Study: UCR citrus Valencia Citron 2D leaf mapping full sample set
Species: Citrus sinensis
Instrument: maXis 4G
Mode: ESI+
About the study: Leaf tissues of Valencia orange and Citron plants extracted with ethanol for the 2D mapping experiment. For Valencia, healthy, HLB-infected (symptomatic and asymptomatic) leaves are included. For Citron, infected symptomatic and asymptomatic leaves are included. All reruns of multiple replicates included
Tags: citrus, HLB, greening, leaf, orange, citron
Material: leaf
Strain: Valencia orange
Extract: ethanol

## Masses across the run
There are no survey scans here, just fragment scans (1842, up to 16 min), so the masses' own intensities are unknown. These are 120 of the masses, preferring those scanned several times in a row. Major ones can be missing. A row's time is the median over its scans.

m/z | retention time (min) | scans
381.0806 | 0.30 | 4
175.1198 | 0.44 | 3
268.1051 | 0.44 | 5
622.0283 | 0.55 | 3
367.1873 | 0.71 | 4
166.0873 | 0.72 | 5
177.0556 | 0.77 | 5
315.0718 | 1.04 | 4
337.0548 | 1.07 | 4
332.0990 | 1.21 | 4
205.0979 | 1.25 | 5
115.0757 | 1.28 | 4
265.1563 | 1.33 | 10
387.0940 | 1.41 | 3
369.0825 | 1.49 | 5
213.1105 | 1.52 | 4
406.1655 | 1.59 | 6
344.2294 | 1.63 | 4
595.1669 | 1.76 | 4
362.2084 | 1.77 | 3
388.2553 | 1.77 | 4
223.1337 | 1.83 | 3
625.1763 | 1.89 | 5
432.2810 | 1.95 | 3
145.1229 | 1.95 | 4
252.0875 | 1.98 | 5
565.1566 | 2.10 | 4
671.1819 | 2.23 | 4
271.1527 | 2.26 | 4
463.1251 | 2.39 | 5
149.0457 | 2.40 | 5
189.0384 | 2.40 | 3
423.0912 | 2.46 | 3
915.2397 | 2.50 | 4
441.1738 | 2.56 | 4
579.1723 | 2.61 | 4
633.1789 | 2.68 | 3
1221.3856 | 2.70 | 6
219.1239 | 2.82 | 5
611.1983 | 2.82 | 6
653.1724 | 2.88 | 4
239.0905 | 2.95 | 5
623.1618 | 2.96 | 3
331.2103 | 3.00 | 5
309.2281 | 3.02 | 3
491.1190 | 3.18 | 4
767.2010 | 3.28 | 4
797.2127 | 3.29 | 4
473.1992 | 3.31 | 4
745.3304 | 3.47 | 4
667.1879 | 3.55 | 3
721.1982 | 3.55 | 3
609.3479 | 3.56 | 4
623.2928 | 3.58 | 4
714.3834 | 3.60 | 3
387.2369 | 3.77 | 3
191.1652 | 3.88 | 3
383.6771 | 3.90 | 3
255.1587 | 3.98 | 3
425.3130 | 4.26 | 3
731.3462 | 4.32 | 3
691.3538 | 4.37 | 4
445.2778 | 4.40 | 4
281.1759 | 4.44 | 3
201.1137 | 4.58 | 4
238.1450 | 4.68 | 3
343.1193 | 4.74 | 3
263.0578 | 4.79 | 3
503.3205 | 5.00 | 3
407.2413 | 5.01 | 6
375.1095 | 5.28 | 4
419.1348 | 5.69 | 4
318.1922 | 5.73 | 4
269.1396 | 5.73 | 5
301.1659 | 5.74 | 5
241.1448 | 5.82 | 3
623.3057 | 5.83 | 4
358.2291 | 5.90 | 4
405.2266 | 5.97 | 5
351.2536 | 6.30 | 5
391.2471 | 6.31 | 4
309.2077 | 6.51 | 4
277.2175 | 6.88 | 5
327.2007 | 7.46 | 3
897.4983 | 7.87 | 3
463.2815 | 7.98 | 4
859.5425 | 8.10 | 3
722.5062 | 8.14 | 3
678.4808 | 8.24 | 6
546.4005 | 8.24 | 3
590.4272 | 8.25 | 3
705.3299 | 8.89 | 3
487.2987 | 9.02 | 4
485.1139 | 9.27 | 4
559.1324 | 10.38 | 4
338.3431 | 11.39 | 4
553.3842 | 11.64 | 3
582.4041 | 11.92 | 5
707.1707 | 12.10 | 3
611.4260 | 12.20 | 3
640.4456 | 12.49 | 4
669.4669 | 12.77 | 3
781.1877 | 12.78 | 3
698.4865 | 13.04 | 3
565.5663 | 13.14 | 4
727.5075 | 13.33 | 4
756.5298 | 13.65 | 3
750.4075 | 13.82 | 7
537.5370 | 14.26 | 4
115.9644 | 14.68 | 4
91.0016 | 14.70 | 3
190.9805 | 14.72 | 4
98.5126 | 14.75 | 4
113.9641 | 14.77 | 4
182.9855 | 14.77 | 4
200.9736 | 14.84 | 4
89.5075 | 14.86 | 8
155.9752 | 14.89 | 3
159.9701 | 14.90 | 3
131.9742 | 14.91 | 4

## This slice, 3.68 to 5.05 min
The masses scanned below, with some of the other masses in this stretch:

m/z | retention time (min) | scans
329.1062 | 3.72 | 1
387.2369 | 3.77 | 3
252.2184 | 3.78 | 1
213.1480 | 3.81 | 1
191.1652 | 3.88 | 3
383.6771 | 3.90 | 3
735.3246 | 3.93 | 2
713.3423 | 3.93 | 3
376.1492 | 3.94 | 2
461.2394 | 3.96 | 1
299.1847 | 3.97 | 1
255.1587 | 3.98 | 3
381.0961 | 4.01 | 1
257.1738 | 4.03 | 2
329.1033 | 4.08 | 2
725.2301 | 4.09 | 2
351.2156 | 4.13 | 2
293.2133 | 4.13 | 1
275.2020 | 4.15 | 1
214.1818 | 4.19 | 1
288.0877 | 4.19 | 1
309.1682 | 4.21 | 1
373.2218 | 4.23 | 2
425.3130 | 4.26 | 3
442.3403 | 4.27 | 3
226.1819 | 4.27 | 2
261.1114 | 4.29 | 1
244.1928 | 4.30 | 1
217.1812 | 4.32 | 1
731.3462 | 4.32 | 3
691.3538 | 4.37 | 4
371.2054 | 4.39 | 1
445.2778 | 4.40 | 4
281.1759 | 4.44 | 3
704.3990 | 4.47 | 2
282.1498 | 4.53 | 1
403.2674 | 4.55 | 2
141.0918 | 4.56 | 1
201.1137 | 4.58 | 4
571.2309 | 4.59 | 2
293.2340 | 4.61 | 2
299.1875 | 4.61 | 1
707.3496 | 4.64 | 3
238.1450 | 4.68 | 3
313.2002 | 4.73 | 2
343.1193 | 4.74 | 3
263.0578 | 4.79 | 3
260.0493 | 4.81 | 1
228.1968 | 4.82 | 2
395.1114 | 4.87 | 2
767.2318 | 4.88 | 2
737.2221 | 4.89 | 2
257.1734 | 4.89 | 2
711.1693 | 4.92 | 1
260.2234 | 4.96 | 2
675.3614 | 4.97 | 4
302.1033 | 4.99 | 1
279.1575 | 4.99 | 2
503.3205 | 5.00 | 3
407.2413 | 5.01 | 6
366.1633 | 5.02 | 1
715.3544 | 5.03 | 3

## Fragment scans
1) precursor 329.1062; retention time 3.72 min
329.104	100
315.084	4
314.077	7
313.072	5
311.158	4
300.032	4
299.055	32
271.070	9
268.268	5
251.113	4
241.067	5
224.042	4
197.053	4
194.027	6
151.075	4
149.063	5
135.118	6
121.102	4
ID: Tentative composition C18H18ClN2O2+.

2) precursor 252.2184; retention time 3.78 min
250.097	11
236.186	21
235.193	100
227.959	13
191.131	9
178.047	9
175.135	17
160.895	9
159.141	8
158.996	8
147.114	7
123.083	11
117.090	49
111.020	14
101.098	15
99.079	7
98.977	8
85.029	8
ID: Neutral losses: NH3 to 235.193. No confident formula. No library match.

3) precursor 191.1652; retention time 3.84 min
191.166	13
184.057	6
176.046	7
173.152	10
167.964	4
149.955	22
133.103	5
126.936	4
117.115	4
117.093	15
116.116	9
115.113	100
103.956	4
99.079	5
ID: Ion C10H23O3+, likely [M+H]+ of C10H22O3; structure open. (p = 0.89). Class: Organooxygen compounds. This scan alone may not settle the call.
Peaks:
  115.113 C7H15O+ (loss of C3H8O2)
  191.166 C10H23O3+ precursor
Possible structures for C10H22O3 [M+H]+ (probability):
  13% 1-(1-butoxypropan-2-yloxy)propan-2-ol, CCCCOCC(C)OCC(C)O
  87% none of these

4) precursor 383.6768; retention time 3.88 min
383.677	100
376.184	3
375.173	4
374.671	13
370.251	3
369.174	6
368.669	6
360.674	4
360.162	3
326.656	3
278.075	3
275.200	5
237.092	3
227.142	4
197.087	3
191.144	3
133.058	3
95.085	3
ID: No confident formula. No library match.

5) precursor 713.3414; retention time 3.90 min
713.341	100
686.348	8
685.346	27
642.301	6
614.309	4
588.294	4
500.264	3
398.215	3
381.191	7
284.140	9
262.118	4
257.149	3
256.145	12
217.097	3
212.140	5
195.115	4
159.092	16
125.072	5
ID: Ion C37H45N8O7+, likely [M+H]+ of C37H44N8O7; structure open. (p = 0.97). Class: Carboxylic acids and derivatives.
Peaks:
  125.072 C6H9N2O+
  159.092 C10H11N2+
  212.140 C10H18N3O2+
  217.097 C12H13N2O2+
  256.145 C15H18N3O+
  284.140 C16H18N3O2+
  614.309 C33H40N7O5+ (loss of C4H5NO2)
  642.301 C34H40N7O6+ (loss of C3H5NO)
  685.346 C36H45N8O6+ (loss of CO)
  713.341 C37H45N8O7+ precursor
Possible structures for C37H44N8O7 [M+H]+ (probability):
  21% CC1NC(=O)CNC(=O)CNC(=O)C(Cc2ccccc2)NC(=O)C(Cc2c[nH]c3ccccc23)NC(=O)C2CCCN2C(=O)C2CCCN2C1=O (in silico)
  79% none of these

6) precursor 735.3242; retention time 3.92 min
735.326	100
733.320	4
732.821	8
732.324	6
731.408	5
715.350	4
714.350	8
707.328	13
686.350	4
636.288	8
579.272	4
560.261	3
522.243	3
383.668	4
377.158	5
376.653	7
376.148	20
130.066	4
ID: Elutes with scan 5, and the two masses fit one molecule, C37H44N8O7, as [M+H]+ there and [M+Na]+ here. That would make the ion C37H44N8NaO7+.
Peaks:
  130.066 C9H8N+
  636.288 C36H38N5O6+ (loss of CH6N3NaO)
  707.328 C36H44N8NaO6+ (loss of CO)

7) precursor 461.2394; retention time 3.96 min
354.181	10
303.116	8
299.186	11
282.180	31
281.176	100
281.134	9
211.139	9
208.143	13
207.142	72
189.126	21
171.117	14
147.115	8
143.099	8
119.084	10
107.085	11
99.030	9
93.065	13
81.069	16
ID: Neutral losses: C6H10O5 to 299.186, C6H12O6 to 281.176. No confident formula. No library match.

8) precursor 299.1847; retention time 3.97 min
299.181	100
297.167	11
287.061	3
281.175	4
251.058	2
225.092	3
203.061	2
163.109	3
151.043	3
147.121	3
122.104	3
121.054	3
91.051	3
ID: Neutral losses: H2O to 281.175. No confident formula. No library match.

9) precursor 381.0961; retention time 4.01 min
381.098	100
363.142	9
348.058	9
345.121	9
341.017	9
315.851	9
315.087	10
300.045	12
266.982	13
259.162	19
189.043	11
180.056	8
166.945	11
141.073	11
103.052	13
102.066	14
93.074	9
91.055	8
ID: Tentative composition C19H18NaO7+. This scan alone may not settle the call.

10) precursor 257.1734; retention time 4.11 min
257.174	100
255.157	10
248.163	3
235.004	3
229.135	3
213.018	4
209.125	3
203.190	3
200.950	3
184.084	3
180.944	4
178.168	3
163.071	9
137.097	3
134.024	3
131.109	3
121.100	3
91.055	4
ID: No confident formula. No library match.

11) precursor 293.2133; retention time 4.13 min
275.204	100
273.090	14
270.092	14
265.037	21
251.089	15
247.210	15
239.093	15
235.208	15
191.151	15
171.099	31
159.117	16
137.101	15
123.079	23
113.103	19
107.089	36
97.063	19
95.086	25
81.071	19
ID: Ion formula C18H29O3+; adduct and structure open. This scan alone may not settle the call. Some main peaks are unassigned, so the spectrum may be mixed.

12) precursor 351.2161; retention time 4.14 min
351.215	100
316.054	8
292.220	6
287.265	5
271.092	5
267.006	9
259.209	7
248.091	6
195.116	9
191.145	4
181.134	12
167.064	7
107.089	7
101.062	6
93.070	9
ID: Tentative composition C20H31O5+. This scan alone may not settle the call.

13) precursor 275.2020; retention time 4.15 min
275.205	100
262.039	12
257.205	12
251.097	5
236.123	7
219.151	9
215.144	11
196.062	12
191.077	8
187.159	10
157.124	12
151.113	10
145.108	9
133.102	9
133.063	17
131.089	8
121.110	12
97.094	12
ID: No confident formula. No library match.

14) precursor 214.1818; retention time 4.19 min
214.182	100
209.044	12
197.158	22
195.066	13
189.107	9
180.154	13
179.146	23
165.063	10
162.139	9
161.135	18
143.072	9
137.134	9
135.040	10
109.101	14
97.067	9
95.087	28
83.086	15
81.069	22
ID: Tentative composition C12H24NO2+.

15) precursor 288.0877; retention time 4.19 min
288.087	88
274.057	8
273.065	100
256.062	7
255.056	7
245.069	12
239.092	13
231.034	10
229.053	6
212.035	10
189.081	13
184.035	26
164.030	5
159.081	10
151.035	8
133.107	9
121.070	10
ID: Ion C15H14NO5+, likely [M+H]+ of C15H13NO5; structure open. This scan alone may not settle the call. (p = 0.92).
Peaks:
  159.081 C11H11O+
  245.069 C13H11NO4+•
  256.062 C14H10NO4+ (loss of CH4O)
  273.065 C14H11NO5+•
  288.087 C15H14NO5+ precursor

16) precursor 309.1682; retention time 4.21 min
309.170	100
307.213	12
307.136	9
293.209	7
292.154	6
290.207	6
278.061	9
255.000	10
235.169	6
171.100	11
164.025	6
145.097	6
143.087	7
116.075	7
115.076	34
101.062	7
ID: Neutral losses: C2H2O3 to 235.169. No confident formula. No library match.

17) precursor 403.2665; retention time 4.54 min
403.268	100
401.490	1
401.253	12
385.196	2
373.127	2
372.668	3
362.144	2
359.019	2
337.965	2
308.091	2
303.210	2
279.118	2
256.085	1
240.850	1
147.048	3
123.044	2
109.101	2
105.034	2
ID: Tentative composition C19H40NaO7+. This ion alone may not settle the call.

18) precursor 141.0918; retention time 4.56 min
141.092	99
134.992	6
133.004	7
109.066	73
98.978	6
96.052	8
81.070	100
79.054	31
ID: Ion formula C8H13O2+; adduct and structure open. (p = 1.00).
Peaks:
  79.054 C6H7+ (loss of C2H6O2)
  81.070 C6H9+ (loss of C2H4O2)
  109.066 C7H9O+ (loss of CH4O)
  141.092 C8H13O2+ precursor

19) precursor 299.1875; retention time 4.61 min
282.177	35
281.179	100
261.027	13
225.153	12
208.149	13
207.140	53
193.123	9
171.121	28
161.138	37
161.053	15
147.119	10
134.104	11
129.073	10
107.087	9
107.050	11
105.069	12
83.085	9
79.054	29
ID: No confident formula. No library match.

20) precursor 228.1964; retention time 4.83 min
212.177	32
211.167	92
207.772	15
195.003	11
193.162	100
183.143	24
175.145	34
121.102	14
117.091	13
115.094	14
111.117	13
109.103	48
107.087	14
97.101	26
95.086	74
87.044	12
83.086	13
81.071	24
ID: No confident formula. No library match.

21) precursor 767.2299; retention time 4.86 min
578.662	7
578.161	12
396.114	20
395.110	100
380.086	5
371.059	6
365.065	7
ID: Ion formula C40H40NaO14+; adduct and structure open. (p = 1.00). Class: Flavonoids.
Peaks:
  371.059 C13H16NaO11+

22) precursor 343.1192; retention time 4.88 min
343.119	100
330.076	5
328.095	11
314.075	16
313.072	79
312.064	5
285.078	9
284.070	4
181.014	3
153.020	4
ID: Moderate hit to 6-Demethoxytangeretin, c1c(-c2ccc(OC)cc2)oc2c(OC)c(OC)cc(OC)c2c1=O; C19H18O6 as [M+H]+. The formula is firmer than the structure. (Phenylpropanoids and polyketides > Flavonoids).
Peaks:
  153.020 C7H5O4+
  181.014 C8H5O5+
  285.078 C16H13O5+ (loss of C3H6O)
  313.072 C17H13O6+ (loss of C2H6)
  328.095 C18H16O6+•
  343.119 C19H19O6+ precursor

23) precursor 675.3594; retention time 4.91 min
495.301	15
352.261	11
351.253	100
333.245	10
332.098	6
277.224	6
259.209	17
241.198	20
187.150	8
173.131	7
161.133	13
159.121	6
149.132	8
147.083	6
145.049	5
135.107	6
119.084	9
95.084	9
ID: Tentative composition C33H55O14+. (p = 0.76).
Peaks:
  149.132 C11H17+
  161.133 C12H17+
  187.150 C14H19+
  241.198 C18H25+
  333.245 C21H33O3+
  351.253 C21H35O4+
  352.261 C21H36O4+•

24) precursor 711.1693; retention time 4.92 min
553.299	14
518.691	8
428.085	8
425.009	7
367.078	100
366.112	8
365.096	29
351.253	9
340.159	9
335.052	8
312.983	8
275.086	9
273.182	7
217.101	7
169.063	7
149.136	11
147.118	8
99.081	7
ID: Tentative composition C36H32NaO14+. (p = 0.57).
Peaks:
  99.081 C6H11O+
  147.118 C11H15+
  169.063 C10H10NaO+
  217.101 C17H13+

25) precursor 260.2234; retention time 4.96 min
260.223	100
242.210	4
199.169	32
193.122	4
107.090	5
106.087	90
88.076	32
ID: Likely N,N-bis(2-hydroxyethyl)decanamide, CCCCCCCCCC(=O)N(CCO)CCO (C14H29NO3, [M+H]+). (p = 0.76). Class: Fatty Acyls.
Peaks:
  88.076 C4H10NO+
  106.087 C4H12NO2+
  199.169 C12H23O2+ (loss of C2H7NO)
  260.223 C14H30NO3+ precursor
Possible structures for C14H29NO3 [M+H]+ (probability):
  76% N,N-bis(2-hydroxyethyl)decanamide, CCCCCCCCCC(=O)N(CCO)CCO
  24% none of these

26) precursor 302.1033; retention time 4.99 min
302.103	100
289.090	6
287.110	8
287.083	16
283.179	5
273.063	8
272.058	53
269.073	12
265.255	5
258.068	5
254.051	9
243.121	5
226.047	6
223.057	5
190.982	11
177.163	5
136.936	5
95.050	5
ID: Ion C16H16NO5+, likely [M+H]+ of C16H15NO5; structure open.

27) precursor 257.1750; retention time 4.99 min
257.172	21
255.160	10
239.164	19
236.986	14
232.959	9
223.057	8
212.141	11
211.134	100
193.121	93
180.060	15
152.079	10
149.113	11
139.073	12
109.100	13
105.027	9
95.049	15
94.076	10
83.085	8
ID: Tentative composition C14H25O4+.

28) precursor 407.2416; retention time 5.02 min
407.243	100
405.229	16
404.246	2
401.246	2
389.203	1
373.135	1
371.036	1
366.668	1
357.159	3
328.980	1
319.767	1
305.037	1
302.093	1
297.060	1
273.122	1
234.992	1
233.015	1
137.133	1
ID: No confident formula. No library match.

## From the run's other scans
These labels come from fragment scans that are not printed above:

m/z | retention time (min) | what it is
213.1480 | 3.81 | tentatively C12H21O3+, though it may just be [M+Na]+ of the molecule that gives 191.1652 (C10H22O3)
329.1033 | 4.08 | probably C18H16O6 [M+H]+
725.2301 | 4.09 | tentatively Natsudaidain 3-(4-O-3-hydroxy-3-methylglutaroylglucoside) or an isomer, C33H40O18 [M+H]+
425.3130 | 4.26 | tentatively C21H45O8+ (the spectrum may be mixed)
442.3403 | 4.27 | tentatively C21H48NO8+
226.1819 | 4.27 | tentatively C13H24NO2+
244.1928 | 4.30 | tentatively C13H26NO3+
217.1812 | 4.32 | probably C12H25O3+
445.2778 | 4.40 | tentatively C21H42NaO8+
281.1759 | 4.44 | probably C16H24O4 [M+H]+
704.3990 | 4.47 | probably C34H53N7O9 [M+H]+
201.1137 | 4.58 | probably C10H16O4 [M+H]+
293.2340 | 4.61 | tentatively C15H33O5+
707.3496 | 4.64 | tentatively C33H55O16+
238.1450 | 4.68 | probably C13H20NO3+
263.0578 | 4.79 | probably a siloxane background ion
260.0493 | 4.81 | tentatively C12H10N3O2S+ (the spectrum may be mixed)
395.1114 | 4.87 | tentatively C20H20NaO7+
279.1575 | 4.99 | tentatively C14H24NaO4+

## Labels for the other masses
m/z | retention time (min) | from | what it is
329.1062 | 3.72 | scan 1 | tentatively C18H18ClN2O2+
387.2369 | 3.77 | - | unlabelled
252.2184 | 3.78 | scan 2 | unlabelled
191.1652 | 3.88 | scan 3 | probably C10H22O3 [M+H]+
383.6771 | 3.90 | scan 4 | unlabelled
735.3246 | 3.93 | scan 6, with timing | probably [M+Na]+ of the molecule that gives 713.3423 (C37H44N8O7)
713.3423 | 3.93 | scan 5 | probably C37H44N8O7 [M+H]+
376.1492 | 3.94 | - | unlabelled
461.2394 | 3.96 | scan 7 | unlabelled
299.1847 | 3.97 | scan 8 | unlabelled
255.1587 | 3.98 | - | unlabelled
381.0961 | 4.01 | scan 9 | tentatively C19H18NaO7+
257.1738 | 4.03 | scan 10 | unlabelled
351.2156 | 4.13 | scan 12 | tentatively C20H31O5+
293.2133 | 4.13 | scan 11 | probably C18H29O3+ (the spectrum may be mixed)
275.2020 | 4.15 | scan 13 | unlabelled
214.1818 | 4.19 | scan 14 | tentatively C12H24NO2+
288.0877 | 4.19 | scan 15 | probably C15H13NO5 [M+H]+
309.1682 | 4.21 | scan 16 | unlabelled
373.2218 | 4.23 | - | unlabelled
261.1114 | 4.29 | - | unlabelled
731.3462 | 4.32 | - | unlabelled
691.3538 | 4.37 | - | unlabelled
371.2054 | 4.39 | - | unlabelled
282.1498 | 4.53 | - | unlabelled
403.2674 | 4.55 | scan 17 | tentatively C19H40NaO7+
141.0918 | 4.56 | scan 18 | C8H13O2+
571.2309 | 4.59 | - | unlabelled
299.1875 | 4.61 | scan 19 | unlabelled
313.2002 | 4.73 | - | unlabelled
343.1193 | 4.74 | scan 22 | tentatively 6-Demethoxytangeretin or an isomer, C19H18O6 [M+H]+
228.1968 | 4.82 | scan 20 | unlabelled
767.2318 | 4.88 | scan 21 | C40H40NaO14+
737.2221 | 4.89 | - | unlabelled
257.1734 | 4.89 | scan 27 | tentatively C14H25O4+
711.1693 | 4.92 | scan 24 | tentatively C36H32NaO14+
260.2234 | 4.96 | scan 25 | likely N,N-bis(2-hydroxyethyl)decanamide, C14H29NO3 [M+H]+, usually a lab contaminant
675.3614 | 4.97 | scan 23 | tentatively C33H55O14+
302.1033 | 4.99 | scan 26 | probably C16H15NO5 [M+H]+
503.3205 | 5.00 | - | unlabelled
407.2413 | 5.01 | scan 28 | unlabelled
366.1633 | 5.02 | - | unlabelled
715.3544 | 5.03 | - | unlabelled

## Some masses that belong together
- At 3.93 min, 2 masses probably come from one molecule, C37H44N8O7: 713.3423 [M+H]+ and 735.3246 [M+Na]+.